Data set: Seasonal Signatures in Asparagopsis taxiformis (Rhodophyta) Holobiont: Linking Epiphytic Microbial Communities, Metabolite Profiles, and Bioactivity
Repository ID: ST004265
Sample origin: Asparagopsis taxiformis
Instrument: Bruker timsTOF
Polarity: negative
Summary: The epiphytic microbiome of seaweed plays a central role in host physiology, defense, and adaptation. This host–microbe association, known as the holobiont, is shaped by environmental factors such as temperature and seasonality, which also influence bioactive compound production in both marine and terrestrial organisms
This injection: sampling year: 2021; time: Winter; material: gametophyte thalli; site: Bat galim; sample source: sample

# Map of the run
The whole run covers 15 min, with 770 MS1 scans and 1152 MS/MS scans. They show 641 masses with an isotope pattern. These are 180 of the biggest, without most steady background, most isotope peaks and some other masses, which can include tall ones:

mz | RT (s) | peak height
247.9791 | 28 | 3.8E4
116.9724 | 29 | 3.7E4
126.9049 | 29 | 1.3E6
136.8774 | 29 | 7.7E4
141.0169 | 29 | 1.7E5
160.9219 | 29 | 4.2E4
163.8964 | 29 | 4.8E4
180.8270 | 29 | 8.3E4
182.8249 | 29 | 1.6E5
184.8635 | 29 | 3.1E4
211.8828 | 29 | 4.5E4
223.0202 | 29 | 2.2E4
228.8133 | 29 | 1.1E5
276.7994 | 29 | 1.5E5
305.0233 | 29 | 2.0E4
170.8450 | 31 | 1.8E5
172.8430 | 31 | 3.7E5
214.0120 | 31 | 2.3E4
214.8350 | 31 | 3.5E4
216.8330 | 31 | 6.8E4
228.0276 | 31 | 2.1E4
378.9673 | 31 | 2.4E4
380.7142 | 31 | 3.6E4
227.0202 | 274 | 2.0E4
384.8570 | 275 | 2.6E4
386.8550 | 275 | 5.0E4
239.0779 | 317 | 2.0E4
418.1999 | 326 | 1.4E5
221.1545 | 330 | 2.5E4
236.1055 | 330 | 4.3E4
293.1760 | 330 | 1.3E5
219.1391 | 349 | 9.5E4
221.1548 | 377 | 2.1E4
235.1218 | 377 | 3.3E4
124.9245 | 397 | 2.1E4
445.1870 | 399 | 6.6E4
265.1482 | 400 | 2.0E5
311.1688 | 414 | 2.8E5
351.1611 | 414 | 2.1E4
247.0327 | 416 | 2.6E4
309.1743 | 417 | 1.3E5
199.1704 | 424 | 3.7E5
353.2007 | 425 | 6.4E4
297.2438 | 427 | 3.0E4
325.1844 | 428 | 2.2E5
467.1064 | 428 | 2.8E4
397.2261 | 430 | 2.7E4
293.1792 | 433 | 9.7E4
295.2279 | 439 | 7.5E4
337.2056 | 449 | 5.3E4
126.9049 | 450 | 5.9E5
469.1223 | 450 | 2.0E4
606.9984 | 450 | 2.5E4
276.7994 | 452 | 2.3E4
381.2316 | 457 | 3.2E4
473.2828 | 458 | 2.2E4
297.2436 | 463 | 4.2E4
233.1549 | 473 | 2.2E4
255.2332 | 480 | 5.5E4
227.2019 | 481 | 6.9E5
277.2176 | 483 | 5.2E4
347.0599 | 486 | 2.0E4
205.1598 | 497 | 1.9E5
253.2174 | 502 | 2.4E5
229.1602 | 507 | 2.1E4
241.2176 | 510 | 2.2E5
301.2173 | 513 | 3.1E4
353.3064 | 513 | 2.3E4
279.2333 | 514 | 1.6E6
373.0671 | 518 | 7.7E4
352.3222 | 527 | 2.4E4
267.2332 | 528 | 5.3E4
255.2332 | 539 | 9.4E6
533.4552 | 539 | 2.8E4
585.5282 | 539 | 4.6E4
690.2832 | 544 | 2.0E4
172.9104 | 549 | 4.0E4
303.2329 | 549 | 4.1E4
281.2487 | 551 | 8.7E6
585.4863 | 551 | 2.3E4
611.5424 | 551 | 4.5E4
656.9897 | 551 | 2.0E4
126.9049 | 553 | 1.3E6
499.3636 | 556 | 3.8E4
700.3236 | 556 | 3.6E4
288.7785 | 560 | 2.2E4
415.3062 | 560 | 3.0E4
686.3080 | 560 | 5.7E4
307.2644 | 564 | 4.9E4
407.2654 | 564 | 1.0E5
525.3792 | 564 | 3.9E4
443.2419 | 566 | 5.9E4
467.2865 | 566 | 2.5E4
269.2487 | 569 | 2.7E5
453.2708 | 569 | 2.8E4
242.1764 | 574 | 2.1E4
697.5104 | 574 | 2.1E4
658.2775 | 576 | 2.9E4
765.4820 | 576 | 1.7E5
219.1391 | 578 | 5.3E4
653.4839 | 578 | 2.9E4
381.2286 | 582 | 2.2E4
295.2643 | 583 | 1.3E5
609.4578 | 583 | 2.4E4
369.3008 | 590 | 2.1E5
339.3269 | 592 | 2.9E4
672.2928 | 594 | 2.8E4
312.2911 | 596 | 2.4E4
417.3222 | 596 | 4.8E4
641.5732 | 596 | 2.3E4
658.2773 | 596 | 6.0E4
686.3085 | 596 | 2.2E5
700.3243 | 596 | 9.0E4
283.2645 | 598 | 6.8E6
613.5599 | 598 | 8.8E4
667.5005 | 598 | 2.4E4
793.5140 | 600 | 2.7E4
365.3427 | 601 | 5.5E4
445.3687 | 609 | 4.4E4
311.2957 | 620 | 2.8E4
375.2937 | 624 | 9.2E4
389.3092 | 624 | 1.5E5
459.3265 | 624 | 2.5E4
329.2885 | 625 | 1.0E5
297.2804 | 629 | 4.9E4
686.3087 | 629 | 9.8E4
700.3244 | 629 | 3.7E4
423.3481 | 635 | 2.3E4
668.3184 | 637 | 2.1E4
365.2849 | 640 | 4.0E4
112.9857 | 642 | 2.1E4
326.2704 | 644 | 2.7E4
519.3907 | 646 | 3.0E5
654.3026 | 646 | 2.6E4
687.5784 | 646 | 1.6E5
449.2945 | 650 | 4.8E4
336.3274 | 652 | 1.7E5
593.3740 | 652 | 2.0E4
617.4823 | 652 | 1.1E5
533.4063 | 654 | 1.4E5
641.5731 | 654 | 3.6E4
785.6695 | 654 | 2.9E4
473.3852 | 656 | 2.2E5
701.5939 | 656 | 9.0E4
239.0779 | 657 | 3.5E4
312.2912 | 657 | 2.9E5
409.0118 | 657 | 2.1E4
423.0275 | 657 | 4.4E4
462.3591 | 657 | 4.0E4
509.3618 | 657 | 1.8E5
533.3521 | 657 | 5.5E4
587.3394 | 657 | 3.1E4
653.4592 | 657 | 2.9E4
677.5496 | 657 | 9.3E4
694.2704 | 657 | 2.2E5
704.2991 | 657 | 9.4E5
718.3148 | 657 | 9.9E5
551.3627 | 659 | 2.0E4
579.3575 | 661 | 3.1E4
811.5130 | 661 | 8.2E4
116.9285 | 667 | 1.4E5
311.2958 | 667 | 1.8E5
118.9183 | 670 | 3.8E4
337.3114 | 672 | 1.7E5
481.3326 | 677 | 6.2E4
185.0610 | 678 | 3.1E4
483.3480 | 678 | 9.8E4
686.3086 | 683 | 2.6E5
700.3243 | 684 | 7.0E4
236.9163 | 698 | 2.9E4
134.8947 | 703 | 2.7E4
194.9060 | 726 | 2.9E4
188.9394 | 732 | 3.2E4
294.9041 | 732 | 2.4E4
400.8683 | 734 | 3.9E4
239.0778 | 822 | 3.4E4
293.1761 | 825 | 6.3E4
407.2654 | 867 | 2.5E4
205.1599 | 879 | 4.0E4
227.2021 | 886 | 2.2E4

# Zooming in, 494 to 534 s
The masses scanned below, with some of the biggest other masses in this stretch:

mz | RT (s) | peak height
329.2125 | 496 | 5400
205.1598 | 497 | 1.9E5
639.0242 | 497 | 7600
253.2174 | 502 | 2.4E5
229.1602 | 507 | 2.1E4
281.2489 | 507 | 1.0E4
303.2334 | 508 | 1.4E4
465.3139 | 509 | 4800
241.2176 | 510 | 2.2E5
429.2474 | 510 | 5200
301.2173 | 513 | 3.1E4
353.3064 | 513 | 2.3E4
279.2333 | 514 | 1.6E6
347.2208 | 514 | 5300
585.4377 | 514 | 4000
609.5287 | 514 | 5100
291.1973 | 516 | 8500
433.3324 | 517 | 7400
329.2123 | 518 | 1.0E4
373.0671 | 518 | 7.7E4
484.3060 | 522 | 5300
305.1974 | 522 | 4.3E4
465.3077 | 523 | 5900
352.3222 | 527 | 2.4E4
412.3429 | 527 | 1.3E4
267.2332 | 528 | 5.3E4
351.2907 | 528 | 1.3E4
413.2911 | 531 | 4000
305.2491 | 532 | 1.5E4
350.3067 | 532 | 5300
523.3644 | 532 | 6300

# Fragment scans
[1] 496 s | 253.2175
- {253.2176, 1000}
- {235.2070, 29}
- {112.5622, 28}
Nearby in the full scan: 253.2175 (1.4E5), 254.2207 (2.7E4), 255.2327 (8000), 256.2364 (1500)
Likely formula C16H30O2 ([M-H]-, ion C16H29O2-). Estimated probability 0.90. Likely class: Fatty Acyls. This scan alone may not settle the call.
Assigned peaks:
  235.2070 C16H27O- loss of H2O
  253.2176 C16H29O2- precursor

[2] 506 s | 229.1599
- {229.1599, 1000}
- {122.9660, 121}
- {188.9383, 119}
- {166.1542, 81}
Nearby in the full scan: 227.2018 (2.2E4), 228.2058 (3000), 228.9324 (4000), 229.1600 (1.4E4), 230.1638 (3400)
Composition C16H21O-; not identified further. This scan alone may not settle the call.

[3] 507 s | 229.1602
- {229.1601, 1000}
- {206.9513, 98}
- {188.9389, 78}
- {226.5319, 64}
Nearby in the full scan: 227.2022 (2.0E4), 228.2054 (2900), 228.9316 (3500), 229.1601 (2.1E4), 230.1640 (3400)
Composition C16H21O-; not identified further. This scan alone may not settle the call.

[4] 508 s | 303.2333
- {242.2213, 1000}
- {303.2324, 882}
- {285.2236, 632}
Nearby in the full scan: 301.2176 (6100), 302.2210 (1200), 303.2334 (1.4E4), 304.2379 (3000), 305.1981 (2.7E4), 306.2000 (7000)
Composition C20H31O2-; not identified further. This scan alone may not settle the call.

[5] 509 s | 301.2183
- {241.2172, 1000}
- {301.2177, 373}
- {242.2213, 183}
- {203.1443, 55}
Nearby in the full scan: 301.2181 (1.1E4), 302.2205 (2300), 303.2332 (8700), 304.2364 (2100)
Likely formula C20H30O2 ([M-H]-, ion C20H29O2-).

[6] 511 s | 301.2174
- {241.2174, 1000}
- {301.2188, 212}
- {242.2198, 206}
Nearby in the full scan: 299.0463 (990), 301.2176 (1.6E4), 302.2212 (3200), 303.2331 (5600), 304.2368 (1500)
Likely formula C20H30O2 ([M-H]-, ion C20H29O2-).

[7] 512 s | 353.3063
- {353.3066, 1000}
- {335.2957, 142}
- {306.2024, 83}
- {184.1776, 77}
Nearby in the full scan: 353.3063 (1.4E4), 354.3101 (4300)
Likely formula C22H42O3 ([M-H]-, ion C22H41O3-).

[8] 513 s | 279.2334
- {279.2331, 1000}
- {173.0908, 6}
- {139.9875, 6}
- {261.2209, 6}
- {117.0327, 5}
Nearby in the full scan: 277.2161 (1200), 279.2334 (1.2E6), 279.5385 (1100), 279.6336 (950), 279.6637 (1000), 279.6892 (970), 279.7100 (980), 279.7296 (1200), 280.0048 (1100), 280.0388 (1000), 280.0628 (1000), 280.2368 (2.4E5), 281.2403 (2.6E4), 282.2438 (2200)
Likely formula C18H32O2 ([M-H]-, ion C18H31O2-).

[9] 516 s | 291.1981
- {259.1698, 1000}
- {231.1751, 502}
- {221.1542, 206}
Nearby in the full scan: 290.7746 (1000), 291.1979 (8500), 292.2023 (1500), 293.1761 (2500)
Composition C18H27O3-; not identified further. Possibly formed in the source. Estimated probability 0.96.
Assigned peaks:
  221.1542 C14H21O2- loss of C4H6O
  231.1751 C16H23O- loss of C2H4O2
  259.1698 C17H23O2- loss of CH4O

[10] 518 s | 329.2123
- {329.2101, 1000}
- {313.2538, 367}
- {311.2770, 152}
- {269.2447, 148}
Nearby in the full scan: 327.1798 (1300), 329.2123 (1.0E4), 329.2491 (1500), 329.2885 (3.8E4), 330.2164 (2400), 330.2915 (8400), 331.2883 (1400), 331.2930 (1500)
Tentative composition C21H29O3-. The spectrum may be mixed.

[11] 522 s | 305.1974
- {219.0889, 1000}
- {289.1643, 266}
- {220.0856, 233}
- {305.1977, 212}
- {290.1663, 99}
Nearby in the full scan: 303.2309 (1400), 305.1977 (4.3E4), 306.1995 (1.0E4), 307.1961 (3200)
Tentative composition C15H29O6-. This scan alone may not settle the call.

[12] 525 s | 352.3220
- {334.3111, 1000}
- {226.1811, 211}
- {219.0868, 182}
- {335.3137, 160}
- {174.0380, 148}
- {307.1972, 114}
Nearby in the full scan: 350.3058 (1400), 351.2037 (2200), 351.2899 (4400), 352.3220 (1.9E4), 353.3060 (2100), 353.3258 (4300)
Likely formula C22H43NO2 ([M-H]-, ion C22H42NO2-). Estimated probability 0.91.
Assigned peaks:
  226.1811 C13H24NO2-
  334.3111 C22H40NO- loss of H2O
Chance of each structure for C22H43NO2 [M-H]-:
  4-[[(Z)-octadec-9-enyl]amino]butanoic acid, CCCCCCCCC=CCCCCCCCCNCCCC(=O)O, p=13%
  CCCCCCC=CCC(CCC(C)C)CC(CCN)CCC(=O)O (in silico), p=3%
  not listed, p=84%

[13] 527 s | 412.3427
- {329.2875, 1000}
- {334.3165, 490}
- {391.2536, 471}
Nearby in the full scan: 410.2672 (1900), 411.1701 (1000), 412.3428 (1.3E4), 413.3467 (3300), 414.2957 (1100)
Tentative composition C24H46NO4-. Another ion of the same compound would help confirm this.

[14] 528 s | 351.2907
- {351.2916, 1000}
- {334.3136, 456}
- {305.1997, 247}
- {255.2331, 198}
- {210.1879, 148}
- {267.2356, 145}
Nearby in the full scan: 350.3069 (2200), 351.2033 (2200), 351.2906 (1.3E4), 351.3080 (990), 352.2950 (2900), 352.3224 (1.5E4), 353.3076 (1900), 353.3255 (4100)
Tentative composition C22H39O3-. This scan alone may not settle the call.

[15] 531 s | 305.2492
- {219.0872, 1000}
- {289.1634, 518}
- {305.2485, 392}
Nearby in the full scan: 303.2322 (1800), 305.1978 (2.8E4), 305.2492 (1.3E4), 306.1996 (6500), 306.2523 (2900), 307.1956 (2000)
Tentative composition C20H33O2-. This scan alone may not settle the call. Much of the strong signal is not assigned to this ion. The spectrum may be mixed.

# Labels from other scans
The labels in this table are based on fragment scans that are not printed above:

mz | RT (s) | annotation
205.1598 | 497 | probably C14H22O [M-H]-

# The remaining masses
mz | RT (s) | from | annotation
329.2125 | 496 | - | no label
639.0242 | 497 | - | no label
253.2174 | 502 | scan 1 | probably C16H30O2 [M-H]-
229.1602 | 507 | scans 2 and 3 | probably C16H21O-
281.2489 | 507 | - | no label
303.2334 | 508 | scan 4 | probably C20H31O2-
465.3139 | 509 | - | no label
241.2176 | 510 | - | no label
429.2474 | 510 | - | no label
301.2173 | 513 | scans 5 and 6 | probably C20H30O2 [M-H]-
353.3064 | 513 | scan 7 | probably C22H42O3 [M-H]-
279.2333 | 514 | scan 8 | probably C18H32O2 [M-H]-
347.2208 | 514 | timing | probably [M-H+HCOONa]- of the molecule that gives 279.2333 (C18H32O2)
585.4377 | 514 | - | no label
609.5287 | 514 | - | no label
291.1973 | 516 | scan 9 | probably C18H27O3-
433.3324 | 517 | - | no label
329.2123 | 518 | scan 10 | tentatively C21H29O3- (the spectrum may be mixed)
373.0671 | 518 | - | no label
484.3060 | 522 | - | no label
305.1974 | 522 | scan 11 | tentatively C15H29O6-
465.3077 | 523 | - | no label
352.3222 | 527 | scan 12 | probably C22H43NO2 [M-H]-
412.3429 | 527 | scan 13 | tentatively C24H46NO4-
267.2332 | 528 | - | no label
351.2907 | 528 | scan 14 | tentatively C22H39O3-
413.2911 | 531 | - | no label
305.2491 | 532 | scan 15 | tentatively C20H33O2- (the spectrum may be mixed)
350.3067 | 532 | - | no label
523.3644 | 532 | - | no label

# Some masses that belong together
- At 514 s, 2 masses probably come from one molecule, C18H32O2: 279.2333 [M-H]- and 347.2208 [M-H+HCOONa]-.